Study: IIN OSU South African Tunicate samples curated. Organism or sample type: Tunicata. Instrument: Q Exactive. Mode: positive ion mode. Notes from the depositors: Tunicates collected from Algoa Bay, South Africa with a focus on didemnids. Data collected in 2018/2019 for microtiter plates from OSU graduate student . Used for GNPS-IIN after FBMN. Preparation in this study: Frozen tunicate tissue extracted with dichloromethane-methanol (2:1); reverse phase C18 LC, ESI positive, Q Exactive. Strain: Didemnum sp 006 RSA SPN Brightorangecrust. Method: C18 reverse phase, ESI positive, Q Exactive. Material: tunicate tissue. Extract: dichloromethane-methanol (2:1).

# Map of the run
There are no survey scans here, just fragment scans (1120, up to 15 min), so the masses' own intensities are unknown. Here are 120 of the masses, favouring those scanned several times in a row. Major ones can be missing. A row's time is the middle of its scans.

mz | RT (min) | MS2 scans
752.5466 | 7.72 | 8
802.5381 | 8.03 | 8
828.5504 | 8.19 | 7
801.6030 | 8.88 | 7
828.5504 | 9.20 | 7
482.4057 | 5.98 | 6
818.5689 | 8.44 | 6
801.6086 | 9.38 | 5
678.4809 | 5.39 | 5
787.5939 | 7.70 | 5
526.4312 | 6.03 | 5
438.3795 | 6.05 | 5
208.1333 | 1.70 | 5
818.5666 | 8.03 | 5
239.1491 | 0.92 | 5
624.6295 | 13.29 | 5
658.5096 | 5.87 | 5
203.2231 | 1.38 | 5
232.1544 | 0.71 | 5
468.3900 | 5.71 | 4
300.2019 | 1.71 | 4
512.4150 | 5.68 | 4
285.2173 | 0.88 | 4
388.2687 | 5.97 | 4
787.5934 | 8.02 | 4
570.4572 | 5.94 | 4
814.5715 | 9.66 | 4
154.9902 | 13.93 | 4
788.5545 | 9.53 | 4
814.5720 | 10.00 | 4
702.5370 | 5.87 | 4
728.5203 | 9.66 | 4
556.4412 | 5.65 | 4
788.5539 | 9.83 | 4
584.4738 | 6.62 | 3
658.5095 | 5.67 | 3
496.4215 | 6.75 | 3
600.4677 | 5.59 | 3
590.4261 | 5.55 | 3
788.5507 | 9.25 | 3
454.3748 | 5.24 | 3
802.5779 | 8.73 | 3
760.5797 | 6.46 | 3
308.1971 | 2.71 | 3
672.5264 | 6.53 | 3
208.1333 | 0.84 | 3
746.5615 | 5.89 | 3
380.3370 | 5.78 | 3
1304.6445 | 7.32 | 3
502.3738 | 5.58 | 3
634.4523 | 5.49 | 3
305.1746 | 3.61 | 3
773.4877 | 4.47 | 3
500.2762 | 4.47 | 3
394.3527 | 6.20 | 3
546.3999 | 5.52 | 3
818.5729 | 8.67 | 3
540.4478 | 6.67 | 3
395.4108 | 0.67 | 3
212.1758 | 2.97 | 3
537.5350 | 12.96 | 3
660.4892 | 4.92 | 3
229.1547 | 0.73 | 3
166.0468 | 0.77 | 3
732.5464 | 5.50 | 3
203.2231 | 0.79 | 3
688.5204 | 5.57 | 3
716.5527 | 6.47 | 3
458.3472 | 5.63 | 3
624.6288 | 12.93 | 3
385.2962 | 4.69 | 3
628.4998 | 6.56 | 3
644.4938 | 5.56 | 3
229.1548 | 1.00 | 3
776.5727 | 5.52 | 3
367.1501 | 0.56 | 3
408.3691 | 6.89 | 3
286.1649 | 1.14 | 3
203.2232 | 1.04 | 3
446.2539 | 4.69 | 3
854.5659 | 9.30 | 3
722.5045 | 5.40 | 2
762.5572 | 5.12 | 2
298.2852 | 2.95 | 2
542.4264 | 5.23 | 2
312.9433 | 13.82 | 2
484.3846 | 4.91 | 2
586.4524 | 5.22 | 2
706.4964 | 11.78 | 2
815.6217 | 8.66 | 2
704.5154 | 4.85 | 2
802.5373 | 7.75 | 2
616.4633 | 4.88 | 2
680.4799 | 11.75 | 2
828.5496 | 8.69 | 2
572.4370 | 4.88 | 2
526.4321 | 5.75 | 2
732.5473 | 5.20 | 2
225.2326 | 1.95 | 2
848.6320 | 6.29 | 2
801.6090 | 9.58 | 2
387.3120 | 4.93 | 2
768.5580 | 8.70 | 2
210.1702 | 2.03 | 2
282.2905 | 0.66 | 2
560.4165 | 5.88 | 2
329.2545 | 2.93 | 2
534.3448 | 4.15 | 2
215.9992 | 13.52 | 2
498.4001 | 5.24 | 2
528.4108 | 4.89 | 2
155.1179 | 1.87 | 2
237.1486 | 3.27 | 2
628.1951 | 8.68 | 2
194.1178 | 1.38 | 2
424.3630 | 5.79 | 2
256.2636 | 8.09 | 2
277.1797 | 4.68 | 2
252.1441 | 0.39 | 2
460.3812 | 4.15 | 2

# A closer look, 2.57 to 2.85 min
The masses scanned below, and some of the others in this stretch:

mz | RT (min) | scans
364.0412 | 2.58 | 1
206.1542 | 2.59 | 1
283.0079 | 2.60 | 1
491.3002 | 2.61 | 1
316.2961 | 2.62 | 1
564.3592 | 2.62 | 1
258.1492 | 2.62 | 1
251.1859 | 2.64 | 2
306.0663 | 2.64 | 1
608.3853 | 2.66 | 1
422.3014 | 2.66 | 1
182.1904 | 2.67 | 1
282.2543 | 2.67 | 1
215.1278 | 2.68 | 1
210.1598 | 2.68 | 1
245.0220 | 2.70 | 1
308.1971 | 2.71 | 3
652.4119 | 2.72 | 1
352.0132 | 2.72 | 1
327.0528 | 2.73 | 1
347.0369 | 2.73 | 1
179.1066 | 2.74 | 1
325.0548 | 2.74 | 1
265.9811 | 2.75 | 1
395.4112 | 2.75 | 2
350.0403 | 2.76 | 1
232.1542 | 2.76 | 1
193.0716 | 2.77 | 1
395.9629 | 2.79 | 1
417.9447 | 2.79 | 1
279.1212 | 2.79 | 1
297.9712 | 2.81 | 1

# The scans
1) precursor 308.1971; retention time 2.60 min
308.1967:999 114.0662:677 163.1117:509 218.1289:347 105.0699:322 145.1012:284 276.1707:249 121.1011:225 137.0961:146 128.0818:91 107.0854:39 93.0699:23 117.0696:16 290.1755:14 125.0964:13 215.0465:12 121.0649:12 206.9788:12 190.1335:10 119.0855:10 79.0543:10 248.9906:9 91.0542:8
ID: Best ion formula, uncertain: C16H26N3O3+.
Peaks:
  105.0699 C8H9+
  107.0854 C8H11+
  114.0662 C4H8N3O+
  121.1011 C9H13+
  128.0818 C5H10N3O+
  137.0961 C9H13O+
  145.1012 C11H13+
  163.1117 C11H15O+
  218.1289 C12H16N3O+ (loss of C4H10O2)
  276.1707 C15H22N3O2+ (loss of CH4O)
  308.1967 precursor

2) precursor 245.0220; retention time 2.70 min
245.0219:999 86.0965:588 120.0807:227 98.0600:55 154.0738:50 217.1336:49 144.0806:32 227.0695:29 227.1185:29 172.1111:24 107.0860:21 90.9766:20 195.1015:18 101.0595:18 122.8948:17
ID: No annotation.

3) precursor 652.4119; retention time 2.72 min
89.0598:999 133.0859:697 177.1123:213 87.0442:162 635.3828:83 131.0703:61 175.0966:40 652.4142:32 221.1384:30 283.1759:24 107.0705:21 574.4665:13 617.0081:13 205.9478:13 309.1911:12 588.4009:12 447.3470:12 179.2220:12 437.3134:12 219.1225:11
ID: Tentative: HO-PEG14-OH (C28H58O15, [M+NH4]+), OCCOCCOCCOCCOCCOCCOCCOCCOCCOCCOCCOCCOCCOCCO, or a close isomer.
Peaks:
  87.0442 C4H7O2+
  89.0598 C4H9O2+
  131.0703 C6H11O3+
  133.0859 C6H13O3+
  175.0966 C8H15O4+
  177.1123 C8H17O4+
  221.1384 C10H21O5+
  652.4142 precursor

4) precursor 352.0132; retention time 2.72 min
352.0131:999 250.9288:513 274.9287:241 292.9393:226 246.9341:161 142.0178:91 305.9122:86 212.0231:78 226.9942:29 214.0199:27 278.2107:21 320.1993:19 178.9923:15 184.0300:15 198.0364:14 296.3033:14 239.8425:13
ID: Reads as inorganic or metal-containing ion.

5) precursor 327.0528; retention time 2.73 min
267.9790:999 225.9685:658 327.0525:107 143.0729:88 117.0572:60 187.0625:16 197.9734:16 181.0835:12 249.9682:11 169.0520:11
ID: Reads as inorganic or metal-containing ion.

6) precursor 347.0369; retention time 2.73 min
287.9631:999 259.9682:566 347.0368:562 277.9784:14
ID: Composition C14H17BrN2NaO2+; not identified further. Another ion of the same compound would help confirm this.
Peaks:
  259.9682 C10H8BrNNaO+ (loss of C4H9NO)
  287.9631 C11H8BrNNaO2+ (loss of C3H9N)
  347.0368 precursor

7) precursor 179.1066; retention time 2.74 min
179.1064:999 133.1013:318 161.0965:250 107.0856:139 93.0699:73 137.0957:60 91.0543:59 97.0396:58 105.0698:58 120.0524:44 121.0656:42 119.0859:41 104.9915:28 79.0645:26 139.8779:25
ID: Composition C11H15O2+; not identified further.
Peaks:
  91.0543 C7H7+ (loss of C4H8O2)
  93.0699 C7H9+ (loss of C4H6O2)
  105.0698 C8H9+ (loss of C3H6O2)
  107.0856 C8H11+ (loss of C3H4O2)
  119.0859 C9H11+ (loss of C2H4O2)
  121.0656 C8H9O+ (loss of C3H6O)
  133.1013 C10H13+ (loss of CH2O2)
  137.0957 C9H13O+ (loss of C2H2O)
  161.0965 C11H13O+ (loss of H2O)
  179.1064 precursor

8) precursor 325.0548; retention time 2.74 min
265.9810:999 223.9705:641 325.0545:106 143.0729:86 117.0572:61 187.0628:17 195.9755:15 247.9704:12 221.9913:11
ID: Tentatively 5-bromohypaphorine, C[N+](C)(C)C(Cc1c[nH]c2ccc(Br)cc12)C(=O)O or a related isomer (C14H18BrN2O2, [M]+). Class: Carboxylic acids and derivatives.
Peaks:
  223.9705 C9H7BrNO+
  265.9810 C11H9BrNO2+ (loss of C3H9N)
  325.0545 precursor
Structure candidates, most likely first:
  5-bromohypaphorine, C[N+](C)(C)C(Cc1c[nH]c2ccc(Br)cc12)C(=O)O as [M]+: 0.36
  3-(6-bromo-1H-indol-3-yl)-2-(trimethylazaniumyl)propanoate, C[N+](C)(C)C(Cc1c[nH]c2cc(Br)ccc12)C(=O)[O-] as [M+H]+: 0.27
  not listed: 0.37

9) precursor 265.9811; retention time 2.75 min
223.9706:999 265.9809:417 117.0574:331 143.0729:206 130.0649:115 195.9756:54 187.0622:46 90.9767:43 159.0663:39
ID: Likely formula C11H8BrNO2 ([M+H]+, ion C11H9BrNO2+).
Peaks:
  117.0574 C8H7N+•
  130.0649 C9H8N+
  143.0729 C10H9N+•
  195.9756 C8H7BrN+ (loss of C3H2O2)
  223.9706 C9H7BrNO+ (loss of C2H2O)
  265.9809 precursor

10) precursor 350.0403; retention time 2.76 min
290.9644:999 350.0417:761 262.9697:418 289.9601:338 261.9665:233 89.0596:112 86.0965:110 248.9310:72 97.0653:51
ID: Reads as inorganic or metal-containing ion.

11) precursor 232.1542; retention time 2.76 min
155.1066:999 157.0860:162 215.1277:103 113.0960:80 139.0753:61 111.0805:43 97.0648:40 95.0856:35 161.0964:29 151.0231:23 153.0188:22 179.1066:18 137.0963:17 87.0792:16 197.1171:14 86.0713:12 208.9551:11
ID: Composition C11H22NO4+; not identified further.
Peaks:
  97.0648 C6H9O+
  111.0805 C7H11O+
  113.0960 C7H13O+
  139.0753 C8H11O2+
  155.1066 C9H15O2+ (loss of C2H7NO2)
  157.0860 C8H13O3+ (loss of C3H9NO)
  215.1277 C11H19O4+ (loss of NH3)

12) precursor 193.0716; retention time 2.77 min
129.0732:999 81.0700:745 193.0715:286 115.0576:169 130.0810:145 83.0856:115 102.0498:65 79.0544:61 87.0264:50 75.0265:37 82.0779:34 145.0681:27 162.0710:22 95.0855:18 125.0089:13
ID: Best ion formula, uncertain: C8H17OS2+.
Peaks:
  79.0544 C6H7+
  81.0700 C6H9+
  83.0856 C6H11+
  87.0264 C4H7S+
  115.0576 C6H11S+ (loss of C2H6OS)
  129.0732 C7H13S+ (loss of CH4OS)
  193.0715 precursor

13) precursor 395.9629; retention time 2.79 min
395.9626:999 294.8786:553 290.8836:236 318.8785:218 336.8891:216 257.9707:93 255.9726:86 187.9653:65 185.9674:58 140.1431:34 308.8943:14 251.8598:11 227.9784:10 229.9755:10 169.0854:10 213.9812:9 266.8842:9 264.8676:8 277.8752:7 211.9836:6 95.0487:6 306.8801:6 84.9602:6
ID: Reads as inorganic or metal-containing ion.

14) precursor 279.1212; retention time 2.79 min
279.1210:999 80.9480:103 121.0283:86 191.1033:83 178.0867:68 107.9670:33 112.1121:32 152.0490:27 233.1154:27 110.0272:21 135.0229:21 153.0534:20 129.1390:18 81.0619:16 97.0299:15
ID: Losses from the precursor: CH2O2 to 233.1154. By mass alone: 129.1390 C7H17N2+, 112.1121 C7H14N+.

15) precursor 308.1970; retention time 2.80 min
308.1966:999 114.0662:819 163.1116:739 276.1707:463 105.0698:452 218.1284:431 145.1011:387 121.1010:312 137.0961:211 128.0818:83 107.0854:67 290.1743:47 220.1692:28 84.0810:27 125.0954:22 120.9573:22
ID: Best ion formula, uncertain: C16H26N3O3+.
Peaks:
  105.0698 C8H9+
  107.0854 C8H11+
  114.0662 C4H8N3O+
  121.1010 C9H13+
  128.0818 C5H10N3O+
  137.0961 C9H13O+
  145.1011 C11H13+
  163.1116 C11H15O+
  218.1284 C12H16N3O+ (loss of C4H10O2)
  276.1707 C15H22N3O2+ (loss of CH4O)
  308.1966 precursor

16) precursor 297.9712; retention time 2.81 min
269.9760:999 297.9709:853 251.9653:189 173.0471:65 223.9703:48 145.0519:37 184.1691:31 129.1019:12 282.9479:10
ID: Likely formula C11H8BrNO4 ([M+H]+, ion C11H9BrNO4+). Class: Quinolines and derivatives.
Peaks:
  223.9703 C9H7BrNO+ (loss of C2H2O3)
  251.9653 C10H7BrNO2+ (loss of CH2O2)
  269.9760 C10H9BrNO3+ (loss of CO)
  297.9709 precursor
Structure candidates for C11H8BrNO4 [M+H]+, most likely first:
  5-bromo-8-methoxy-4-oxo-1H-quinoline-2-carboxylic acid, COc1ccc(Br)c2c(=O)cc(C(=O)O)[nH]c12: 0.33
  8-bromo-5-methoxy-4-oxo-1H-quinoline-2-carboxylic acid, COc1ccc(Br)c2[nH]c(C(=O)O)cc(=O)c12: 0.13
  6-bromo-4-hydroxy-8-methoxyquinoline-2-carboxylic acid, COc1cc(Br)cc2c(=O)cc(C(=O)O)[nH]c12: 0.09
  8-bromo-6-methoxy-4-oxo-1H-quinoline-2-carboxylic acid, COc1cc(Br)c2[nH]c(C(=O)O)cc(=O)c2c1: 0.05
  Cc1ccc(O)c2[nH]c(C(=O)O)c(Br)c(=O)c12: 0.04
  not listed: 0.36

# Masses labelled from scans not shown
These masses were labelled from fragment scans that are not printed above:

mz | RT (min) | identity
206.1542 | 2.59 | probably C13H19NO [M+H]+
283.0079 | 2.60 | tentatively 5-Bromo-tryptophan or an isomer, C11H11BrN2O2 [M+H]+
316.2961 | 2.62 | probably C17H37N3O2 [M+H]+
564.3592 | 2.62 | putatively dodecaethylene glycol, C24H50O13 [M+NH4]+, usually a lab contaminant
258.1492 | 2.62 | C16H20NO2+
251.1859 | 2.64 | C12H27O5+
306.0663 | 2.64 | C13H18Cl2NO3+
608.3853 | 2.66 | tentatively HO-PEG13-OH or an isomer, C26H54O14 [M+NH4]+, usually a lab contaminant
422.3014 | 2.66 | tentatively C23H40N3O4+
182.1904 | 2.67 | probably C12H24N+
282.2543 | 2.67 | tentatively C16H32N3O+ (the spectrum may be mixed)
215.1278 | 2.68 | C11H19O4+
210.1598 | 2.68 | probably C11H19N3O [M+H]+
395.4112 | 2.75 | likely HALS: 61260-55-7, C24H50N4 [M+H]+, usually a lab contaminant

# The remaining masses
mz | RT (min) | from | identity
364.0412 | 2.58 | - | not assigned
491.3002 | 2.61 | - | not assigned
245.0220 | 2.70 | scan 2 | not assigned
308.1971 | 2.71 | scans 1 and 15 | tentatively C16H26N3O3+
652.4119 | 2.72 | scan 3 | tentatively HO-PEG14-OH or an isomer, C28H58O15 [M+NH4]+, usually a lab contaminant
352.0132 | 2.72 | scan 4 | probably an inorganic or metal-containing ion
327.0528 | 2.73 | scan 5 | probably an inorganic or metal-containing ion
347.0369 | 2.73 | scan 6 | probably C14H17BrN2NaO2+
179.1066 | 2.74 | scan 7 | C11H15O2+
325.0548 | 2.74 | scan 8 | tentatively 5-bromohypaphorine or an isomer, C14H18BrN2O2 [M]+
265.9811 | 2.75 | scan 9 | probably C11H8BrNO2 [M+H]+
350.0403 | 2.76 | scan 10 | probably an inorganic or metal-containing ion
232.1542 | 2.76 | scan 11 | C11H22NO4+
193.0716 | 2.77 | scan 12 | tentatively C8H17OS2+
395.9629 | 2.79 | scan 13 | probably an inorganic or metal-containing ion
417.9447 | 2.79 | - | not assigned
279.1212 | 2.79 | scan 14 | not assigned
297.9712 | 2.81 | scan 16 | probably C11H8BrNO4 [M+H]+